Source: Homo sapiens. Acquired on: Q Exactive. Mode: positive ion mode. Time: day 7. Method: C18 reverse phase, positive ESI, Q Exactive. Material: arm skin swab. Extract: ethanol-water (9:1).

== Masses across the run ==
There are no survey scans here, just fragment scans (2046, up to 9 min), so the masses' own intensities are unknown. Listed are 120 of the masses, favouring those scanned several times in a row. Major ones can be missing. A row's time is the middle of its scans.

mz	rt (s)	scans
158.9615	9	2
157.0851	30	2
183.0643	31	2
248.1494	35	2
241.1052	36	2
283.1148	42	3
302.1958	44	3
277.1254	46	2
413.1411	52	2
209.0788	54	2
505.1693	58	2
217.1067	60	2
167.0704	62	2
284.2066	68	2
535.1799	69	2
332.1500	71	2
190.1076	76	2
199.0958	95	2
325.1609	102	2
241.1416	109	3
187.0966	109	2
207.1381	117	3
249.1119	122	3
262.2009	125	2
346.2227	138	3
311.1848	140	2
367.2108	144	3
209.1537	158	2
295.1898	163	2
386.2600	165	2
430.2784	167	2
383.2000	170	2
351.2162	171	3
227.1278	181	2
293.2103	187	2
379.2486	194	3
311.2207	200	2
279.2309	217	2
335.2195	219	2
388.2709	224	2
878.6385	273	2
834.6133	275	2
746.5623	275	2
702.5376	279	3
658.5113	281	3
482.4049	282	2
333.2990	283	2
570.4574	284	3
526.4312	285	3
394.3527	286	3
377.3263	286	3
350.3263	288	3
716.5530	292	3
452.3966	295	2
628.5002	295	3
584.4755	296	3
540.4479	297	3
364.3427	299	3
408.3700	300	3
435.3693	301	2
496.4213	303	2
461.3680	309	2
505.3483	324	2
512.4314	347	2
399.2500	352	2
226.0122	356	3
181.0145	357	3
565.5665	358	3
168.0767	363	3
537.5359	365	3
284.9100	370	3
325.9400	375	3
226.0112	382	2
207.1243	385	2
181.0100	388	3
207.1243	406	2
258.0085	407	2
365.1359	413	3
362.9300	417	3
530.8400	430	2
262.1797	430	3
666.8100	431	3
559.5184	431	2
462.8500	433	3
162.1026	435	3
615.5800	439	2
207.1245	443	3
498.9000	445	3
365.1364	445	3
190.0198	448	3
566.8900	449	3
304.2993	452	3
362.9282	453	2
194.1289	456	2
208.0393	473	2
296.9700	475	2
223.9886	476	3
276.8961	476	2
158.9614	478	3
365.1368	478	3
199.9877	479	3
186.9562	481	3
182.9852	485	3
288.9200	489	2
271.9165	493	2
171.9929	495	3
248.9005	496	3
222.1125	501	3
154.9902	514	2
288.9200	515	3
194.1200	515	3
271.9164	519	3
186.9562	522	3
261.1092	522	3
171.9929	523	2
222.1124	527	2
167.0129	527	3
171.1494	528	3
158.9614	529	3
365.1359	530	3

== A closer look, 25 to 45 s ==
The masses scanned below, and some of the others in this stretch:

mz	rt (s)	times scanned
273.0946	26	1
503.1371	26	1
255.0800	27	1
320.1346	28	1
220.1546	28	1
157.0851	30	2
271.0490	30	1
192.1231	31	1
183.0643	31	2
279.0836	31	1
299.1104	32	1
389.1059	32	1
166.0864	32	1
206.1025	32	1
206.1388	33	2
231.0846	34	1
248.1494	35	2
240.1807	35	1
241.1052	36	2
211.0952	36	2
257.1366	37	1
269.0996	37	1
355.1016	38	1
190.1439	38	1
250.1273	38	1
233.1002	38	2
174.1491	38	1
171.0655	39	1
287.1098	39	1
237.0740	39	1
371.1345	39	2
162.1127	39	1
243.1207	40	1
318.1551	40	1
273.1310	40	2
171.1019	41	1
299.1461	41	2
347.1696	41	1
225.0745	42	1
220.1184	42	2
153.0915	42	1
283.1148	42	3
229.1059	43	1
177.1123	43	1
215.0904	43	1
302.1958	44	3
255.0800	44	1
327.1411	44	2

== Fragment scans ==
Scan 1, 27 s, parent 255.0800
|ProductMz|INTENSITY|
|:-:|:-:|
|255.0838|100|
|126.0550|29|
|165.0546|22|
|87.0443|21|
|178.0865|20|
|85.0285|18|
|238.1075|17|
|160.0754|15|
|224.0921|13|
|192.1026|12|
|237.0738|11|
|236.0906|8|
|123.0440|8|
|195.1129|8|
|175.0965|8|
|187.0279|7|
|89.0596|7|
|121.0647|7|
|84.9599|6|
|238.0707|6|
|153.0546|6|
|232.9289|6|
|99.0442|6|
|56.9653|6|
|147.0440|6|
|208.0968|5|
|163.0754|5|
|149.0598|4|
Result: Low-mass fragments fit 99.0442 C5H7O2+, 89.0596 C4H9O2+, 87.0443 C4H7O2+, 85.0285 C4H5O2+. Ranked ion formulas (unconfirmed): C11H15N2O3S+ 0.35. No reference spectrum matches.

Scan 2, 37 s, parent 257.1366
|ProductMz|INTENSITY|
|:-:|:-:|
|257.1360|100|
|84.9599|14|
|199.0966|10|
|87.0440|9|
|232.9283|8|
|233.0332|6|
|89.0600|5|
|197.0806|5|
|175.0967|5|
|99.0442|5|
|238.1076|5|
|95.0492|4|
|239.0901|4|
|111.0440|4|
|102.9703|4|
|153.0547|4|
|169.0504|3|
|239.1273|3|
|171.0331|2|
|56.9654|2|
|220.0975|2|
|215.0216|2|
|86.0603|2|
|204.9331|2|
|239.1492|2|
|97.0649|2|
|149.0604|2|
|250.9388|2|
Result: Low-mass fragments fit 99.0442 C5H7O2+, 97.0649 C6H9O+, 89.0600 C4H9O2+, 87.0440 C4H7O2+, 86.0603 C4H8NO+. No confident formula. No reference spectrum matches.

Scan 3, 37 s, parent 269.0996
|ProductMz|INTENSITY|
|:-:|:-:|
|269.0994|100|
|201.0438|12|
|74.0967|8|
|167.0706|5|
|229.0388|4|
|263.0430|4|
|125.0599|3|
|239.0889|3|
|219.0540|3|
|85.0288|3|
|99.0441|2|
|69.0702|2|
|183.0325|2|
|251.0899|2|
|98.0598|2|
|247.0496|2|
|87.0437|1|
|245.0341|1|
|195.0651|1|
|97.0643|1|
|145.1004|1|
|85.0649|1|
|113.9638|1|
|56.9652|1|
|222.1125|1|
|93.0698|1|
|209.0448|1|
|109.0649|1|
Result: Best ion formula, uncertain: C11H18NaO6+. A better scan would help confirm this.

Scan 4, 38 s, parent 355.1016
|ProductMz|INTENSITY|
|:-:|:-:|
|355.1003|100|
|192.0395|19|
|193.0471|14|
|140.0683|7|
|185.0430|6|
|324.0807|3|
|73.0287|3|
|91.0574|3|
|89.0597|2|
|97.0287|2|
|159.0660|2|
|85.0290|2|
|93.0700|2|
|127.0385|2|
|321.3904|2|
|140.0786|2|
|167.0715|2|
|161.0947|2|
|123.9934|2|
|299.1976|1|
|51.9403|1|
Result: Likely formula C14H20O9 ([M+Na]+, ion C14H20NaO9+). Estimated probability 0.73.
Annotated peaks: 355.1003 C14H20NaO9+ precursor | 324.0807 C13H17NaO8+• | 193.0471 C8H10NaO4+ | 192.0395 C8H9NaO4+• | 185.0430 C6H10NaO5+ | 161.0947 C9H14NaO+ | 159.0660 C7H11O4+ | 127.0385 C6H7O3+ | 97.0287 C5H5O2+ | 93.0700 C7H9+ | 89.0597 C4H9O2+ | 85.0290 C4H5O2+ | 73.0287 C3H5O2+
Possible structures for C14H20O9 [M+Na]+ (probability): Leonuriside A, COc1cc(O)cc(OC)c1OC1OC(CO)C(O)C(O)C1O 0.29 | Koaburaside, COc1cc(OC2OC(CO)C(O)C(O)C2O)cc(OC)c1O 0.17 | none of these 0.54

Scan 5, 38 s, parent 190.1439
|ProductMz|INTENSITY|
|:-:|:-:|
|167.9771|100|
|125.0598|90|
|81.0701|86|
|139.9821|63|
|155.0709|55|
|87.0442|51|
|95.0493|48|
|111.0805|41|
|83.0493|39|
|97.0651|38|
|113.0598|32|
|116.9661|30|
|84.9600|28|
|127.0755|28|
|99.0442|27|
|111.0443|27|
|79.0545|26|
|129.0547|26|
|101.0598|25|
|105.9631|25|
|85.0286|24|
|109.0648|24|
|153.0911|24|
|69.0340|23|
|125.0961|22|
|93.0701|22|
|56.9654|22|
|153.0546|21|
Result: Likely formula C9H16O3 ([M+NH4]+, ion C9H20NO3+). Estimated probability 0.91.
Annotated peaks: 127.0755 C7H11O2+ | 113.0598 C6H9O2+ | 111.0805 C7H11O+ | 109.0648 C7H9O+ | 101.0598 C5H9O2+ loss of C4H11NO | 99.0442 C5H7O2+ | 97.0651 C6H9O+ | 95.0493 C6H7O+ | 93.0701 C7H9+ | 87.0442 C4H7O2+ | 85.0286 C4H5O2+ | 83.0493 C5H7O+ | 81.0701 C6H9+ | 79.0545 C6H7+ | 69.0340 C4H5O+

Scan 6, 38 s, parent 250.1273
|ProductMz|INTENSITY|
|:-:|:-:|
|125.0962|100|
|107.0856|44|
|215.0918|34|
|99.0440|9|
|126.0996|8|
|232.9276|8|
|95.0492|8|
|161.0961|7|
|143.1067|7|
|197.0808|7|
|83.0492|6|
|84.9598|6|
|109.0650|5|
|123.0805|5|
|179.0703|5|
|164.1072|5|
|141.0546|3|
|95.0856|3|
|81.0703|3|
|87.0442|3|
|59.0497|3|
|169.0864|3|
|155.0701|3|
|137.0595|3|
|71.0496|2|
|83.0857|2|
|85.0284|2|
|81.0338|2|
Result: Best ion formula, uncertain: C10H20NO6+. A better scan would help confirm this. Estimated probability 0.62.
Annotated peaks: 215.0918 C10H15O5+ loss of H2O + NH3 | 197.0808 C10H13O4+ loss of 2 H2O + NH3 | 179.0703 C10H11O3+ | 143.1067 C8H15O2+ | 109.0650 C7H9O+ | 107.0856 C8H11+ | 99.0440 C5H7O2+ | 95.0492 C6H7O+ | 83.0492 C5H7O+

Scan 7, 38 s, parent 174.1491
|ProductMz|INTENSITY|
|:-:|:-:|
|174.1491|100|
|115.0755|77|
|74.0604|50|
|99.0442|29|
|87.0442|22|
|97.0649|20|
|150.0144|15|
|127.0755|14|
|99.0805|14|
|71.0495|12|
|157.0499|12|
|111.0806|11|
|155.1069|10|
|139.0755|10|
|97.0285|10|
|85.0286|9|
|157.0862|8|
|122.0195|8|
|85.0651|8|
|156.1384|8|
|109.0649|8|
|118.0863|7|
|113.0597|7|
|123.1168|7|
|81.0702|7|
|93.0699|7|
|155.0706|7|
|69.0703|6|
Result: Tentatively CC1(C)CC(O)CC(C)(C)N1O (C9H19NO2, [M+H]+). Estimated probability 0.55.
Annotated peaks: 174.1491 C9H20NO2+ precursor | 156.1384 C9H18NO+ loss of H2O | 118.0863 C5H12NO2+ loss of C4H8 | 115.0755 C6H11O2+ loss of C3H9N | 111.0806 C7H11O+ | 99.0805 C6H11O+ loss of C3H9NO | 97.0649 C6H9O+ | 93.0699 C7H9+ | 87.0442 C4H7O2+ loss of C5H13N | 85.0651 C5H9O+ loss of C4H11NO | 85.0286 C4H5O2+ | 81.0702 C6H9+ | 74.0604 C3H8NO+ | 71.0495 C4H7O+ | 69.0703 C5H9+
Possible structures for C9H19NO2 [M+H]+ (probability): CC1(C)CC(O)CC(C)(C)N1O 0.55 | 3,3,7,7-tetramethyloxazepan-5-ol, CC1(C)CC(O)CC(C)(C)ON1 0.03 | none of these 0.42

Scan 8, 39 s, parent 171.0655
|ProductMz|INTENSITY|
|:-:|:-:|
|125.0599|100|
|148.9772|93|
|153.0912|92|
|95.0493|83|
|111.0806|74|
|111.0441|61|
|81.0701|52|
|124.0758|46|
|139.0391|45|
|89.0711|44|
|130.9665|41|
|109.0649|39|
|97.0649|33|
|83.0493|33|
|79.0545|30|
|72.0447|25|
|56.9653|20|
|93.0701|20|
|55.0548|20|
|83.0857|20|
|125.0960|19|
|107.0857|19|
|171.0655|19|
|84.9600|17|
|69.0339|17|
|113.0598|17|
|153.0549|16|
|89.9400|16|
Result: Likely formula C8H10O4 ([M+H]+, ion C8H11O4+). Estimated probability 0.75.
Annotated peaks: 171.0655 C8H11O4+ precursor | 153.0549 C8H9O3+ loss of H2O | 139.0391 C7H7O3+ loss of CH4O | 125.0599 C7H9O2+ loss of CH2O2 | 113.0598 C6H9O2+ loss of C2H2O2 | 111.0441 C6H7O2+ loss of C2H4O2 | 109.0649 C7H9O+ loss of CH2O3 | 97.0649 C6H9O+ loss of C2H2O3 | 95.0493 C6H7O+ loss of C2H4O3 | 93.0701 C7H9+ loss of CH2O4 | 83.0857 C6H11+ loss of C2O4 | 83.0493 C5H7O+ loss of C3H4O3 | 81.0701 C6H9+ loss of C2H2O4 | 79.0545 C6H7+ loss of C2H4O4 | 69.0339 C4H5O+ | 55.0548 C4H7+

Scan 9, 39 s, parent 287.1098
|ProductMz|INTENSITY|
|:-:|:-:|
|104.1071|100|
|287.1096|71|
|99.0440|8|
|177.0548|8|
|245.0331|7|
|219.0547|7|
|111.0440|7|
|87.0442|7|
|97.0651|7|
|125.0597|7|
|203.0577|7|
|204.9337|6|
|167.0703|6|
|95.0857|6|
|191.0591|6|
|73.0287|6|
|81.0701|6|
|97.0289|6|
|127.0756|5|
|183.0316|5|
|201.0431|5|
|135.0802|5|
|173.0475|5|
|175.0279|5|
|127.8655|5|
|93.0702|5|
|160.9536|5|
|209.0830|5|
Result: Best ion formula, uncertain: C11H20NaO7+. Another ion of the same compound would help confirm this.

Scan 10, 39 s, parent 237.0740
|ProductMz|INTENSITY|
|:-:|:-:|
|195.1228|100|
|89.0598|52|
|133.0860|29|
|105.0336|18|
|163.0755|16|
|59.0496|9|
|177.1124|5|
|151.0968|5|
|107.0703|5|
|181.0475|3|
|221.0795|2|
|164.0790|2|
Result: Best ion formula, uncertain: C10H14NaO5+. A better scan would help confirm this. Estimated probability 0.65.
Annotated peaks: 163.0755 C10H11O2+ | 133.0860 C6H13O3+ | 107.0703 C4H11O3+ | 105.0336 C7H5O+ | 89.0598 C4H9O2+ | 59.0496 C3H7O+

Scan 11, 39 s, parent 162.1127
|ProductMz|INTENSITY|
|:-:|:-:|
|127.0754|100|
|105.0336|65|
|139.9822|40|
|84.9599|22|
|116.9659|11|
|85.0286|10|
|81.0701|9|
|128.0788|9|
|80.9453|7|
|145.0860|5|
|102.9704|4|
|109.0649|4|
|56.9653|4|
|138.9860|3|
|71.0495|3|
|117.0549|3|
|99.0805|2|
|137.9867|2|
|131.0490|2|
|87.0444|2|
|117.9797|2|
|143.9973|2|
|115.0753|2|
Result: Likely formula C7H12O3 ([M+NH4]+, ion C7H16NO3+). Some main peaks are unassigned, so the spectrum may be mixed.

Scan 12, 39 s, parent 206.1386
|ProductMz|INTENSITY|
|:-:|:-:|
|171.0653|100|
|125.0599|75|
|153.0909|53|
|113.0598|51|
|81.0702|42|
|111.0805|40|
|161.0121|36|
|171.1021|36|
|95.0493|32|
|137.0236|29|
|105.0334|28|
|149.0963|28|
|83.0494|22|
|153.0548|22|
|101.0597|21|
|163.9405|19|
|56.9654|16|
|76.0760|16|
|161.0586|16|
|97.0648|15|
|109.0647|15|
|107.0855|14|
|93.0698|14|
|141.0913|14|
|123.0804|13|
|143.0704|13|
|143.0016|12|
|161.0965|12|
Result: Best ion formula, uncertain: C9H20NO4+. Estimated probability 0.81.
Annotated peaks: 171.1021 C9H15O3+ loss of H2O + NH3 | 153.0909 C9H13O2+ loss of 2 H2O + NH3 | 143.0704 C7H11O3+ | 141.0913 C8H13O2+ | 125.0599 C7H9O2+ | 113.0598 C6H9O2+ | 111.0805 C7H11O+ | 109.0647 C7H9O+ | 107.0855 C8H11+ | 105.0334 C7H5O+ | 101.0597 C5H9O2+ | 97.0648 C6H9O+ | 95.0493 C6H7O+ | 93.0698 C7H9+ | 83.0494 C5H7O+ | 81.0702 C6H9+

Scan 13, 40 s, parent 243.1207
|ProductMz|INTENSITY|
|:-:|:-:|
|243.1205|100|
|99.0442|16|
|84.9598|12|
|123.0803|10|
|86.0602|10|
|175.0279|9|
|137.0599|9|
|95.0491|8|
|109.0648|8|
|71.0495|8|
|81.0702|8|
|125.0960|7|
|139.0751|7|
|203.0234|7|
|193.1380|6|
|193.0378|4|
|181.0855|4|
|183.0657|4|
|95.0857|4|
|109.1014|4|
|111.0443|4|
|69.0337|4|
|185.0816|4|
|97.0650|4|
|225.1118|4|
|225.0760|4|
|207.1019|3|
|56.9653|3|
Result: Best ion formula, uncertain: C10H20NaO5+. Another ion of the same compound would help confirm this. Estimated probability 0.75.
Annotated peaks: 243.1205 C10H20NaO5+ precursor | 139.0751 C8H11O2+ | 137.0599 C8H9O2+ | 111.0443 C6H7O2+ | 109.1014 C8H13+ | 109.0648 C7H9O+ | 99.0442 C5H7O2+ | 97.0650 C6H9O+ | 95.0857 C7H11+ | 95.0491 C6H7O+ | 81.0702 C6H9+ | 71.0495 C4H7O+ | 69.0337 C4H5O+

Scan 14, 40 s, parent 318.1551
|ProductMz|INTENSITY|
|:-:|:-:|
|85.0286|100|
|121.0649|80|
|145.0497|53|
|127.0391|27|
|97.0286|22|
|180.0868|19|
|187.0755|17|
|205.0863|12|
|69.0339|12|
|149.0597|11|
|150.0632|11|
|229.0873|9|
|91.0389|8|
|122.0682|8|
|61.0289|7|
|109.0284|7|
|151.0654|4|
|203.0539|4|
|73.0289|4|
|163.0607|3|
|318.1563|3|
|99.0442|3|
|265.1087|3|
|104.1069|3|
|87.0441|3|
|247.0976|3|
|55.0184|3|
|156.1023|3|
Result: Tentatively Salidroside, OCC1OC(OCCc2ccc(O)cc2)C(O)C(O)C1O or a related isomer (C14H20O7, [M+NH4]+). Estimated probability 0.68.
Annotated peaks: 318.1563 C14H24NO7+ precursor | 229.0873 C14H13O3+ | 205.0863 C12H13O3+ | 187.0755 C12H11O2+ | 180.0868 C6H14NO5+ | 149.0597 C9H9O2+ | 145.0497 C6H9O4+ | 127.0391 C6H7O3+ | 121.0649 C8H9O+ | 109.0284 C6H5O2+ | 97.0286 C5H5O2+ | 91.0389 C3H7O3+ | 85.0286 C4H5O2+ | 73.0289 C3H5O2+ | 69.0339 C4H5O+ | 61.0289 C2H5O2+

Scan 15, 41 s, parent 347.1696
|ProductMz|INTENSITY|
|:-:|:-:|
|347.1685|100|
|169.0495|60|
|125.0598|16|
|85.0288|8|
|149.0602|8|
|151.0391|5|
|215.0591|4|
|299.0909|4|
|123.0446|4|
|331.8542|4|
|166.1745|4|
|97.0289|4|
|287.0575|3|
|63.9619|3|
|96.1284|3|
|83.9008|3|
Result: Ranked ion formulas (unconfirmed): C16H27O8+ 0.73. Top candidate: [M+H]+ of C16H26O8. Assuming C16H27O8+: fragment formulas: 169.0495 C8H9O4+, 151.0391 C8H7O3+, 149.0602 C9H9O2+, 125.0598 C7H9O2+, 123.0446 C7H7O2+, 97.0289 C5H5O2+, 85.0288 C4H5O2+. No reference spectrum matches.

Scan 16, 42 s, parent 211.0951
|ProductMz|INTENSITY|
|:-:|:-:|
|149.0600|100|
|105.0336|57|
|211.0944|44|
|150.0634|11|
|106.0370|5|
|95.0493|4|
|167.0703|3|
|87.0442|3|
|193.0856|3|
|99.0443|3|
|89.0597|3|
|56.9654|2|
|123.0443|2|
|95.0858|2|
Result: Tentatively 2-(2-Hydroxyethoxy)ethyl benzoate, O=C(OCCOCCO)c1ccccc1 or a related isomer (C11H14O4, [M+H]+). Estimated probability 0.52.
Annotated peaks: 211.0944 C11H15O4+ precursor | 149.0600 C9H9O2+ loss of C2H6O2 | 105.0336 C7H5O+
Possible structures for C11H14O4 [M+H]+ (probability): 2-(2-Hydroxyethoxy)ethyl benzoate, O=C(OCCOCCO)c1ccccc1 0.43 | none of these 0.57

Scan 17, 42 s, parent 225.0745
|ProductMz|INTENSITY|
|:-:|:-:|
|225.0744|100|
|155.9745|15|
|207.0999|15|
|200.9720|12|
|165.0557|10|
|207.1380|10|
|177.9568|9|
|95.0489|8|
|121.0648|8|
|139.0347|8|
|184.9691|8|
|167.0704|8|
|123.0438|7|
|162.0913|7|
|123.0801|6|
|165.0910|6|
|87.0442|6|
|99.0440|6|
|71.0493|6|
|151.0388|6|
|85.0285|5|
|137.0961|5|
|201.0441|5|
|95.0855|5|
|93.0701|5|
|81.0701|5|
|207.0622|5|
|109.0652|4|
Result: Likely formula C9H14O5 ([M+Na]+, ion C9H14NaO5+). A better scan would help confirm this. Estimated probability 0.73.
Annotated peaks: 225.0744 C9H14NaO5+ precursor | 207.0622 C9H12NaO4+ loss of H2O | 167.0704 C9H11O3+ | 165.0557 C9H9O3+ | 151.0388 C8H7O3+ | 123.0438 C7H7O2+ | 121.0648 C8H9O+ | 109.0652 C7H9O+ | 99.0440 C5H7O2+ | 95.0855 C7H11+ | 95.0489 C6H7O+ | 93.0701 C7H9+ | 87.0442 C4H7O2+ | 85.0285 C4H5O2+ | 81.0701 C6H9+ | 71.0493 C4H7O+

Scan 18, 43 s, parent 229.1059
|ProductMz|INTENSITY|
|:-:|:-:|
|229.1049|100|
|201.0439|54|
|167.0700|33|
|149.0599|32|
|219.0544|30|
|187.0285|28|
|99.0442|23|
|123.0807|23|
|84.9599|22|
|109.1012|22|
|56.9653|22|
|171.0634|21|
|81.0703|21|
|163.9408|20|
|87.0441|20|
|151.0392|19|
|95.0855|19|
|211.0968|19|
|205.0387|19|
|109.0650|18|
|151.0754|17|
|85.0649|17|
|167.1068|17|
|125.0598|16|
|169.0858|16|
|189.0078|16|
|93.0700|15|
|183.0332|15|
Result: Best ion formula, uncertain: C9H18NaO5+. A better scan would help confirm this.

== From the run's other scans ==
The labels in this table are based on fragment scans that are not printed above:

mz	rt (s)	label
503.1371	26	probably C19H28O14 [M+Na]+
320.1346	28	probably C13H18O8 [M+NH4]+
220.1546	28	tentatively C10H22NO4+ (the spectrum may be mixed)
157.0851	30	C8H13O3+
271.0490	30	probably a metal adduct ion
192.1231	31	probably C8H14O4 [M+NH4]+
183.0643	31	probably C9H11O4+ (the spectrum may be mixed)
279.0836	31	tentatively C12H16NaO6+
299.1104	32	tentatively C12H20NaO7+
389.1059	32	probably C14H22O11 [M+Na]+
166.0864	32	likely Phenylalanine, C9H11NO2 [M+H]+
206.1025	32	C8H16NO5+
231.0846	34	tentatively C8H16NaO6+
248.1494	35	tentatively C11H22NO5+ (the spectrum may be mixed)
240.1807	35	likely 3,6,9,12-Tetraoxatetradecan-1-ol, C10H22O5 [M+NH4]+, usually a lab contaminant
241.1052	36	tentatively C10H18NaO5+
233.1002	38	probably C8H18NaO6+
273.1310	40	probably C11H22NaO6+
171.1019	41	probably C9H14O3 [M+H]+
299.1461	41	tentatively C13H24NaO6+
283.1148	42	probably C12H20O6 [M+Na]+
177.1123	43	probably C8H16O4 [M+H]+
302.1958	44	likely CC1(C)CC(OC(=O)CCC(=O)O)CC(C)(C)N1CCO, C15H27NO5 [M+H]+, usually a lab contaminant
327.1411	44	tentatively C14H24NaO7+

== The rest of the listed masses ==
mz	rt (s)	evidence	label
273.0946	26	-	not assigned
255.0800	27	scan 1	not assigned
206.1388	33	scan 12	tentatively C9H20NO4+
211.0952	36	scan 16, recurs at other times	tentatively 2-(2-Hydroxyethoxy)ethyl benzoate or an isomer, C11H14O4 [M+H]+, usually a lab contaminant (perhaps background, or a peak's tail)
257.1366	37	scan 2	not assigned
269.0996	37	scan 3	tentatively C11H18NaO6+
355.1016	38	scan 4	probably C14H20O9 [M+Na]+
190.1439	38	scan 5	probably C9H16O3 [M+NH4]+
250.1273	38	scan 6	tentatively C10H20NO6+
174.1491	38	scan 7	tentatively CC1(C)CC(O)CC(C)(C)N1O, C9H19NO2 [M+H]+
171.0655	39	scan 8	probably C8H10O4 [M+H]+
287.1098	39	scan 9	tentatively C11H20NaO7+
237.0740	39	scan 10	tentatively C10H14NaO5+
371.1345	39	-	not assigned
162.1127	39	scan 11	probably C7H12O3 [M+NH4]+ (the spectrum may be mixed)
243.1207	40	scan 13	tentatively C10H20NaO5+
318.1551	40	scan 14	tentatively Salidroside or an isomer, C14H20O7 [M+NH4]+
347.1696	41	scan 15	not assigned
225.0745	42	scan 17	probably C9H14O5 [M+Na]+
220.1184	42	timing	probably [M+NH4]+ of the molecule that gives 225.0745 (C9H14O5)
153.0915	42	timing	probably [M+H-H2O]+ of the molecule that gives 171.1019 (C9H14O3)
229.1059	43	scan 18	tentatively C9H18NaO5+
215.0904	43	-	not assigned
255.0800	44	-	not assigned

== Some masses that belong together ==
- At 41 s, 2 masses probably come from one molecule, C9H14O3: 171.1019 [M+H]+ and 153.0915 [M+H-H2O]+.
- At 42 s, 2 masses probably come from one molecule, C9H14O5: 225.0745 [M+Na]+ and 220.1184 [M+NH4]+.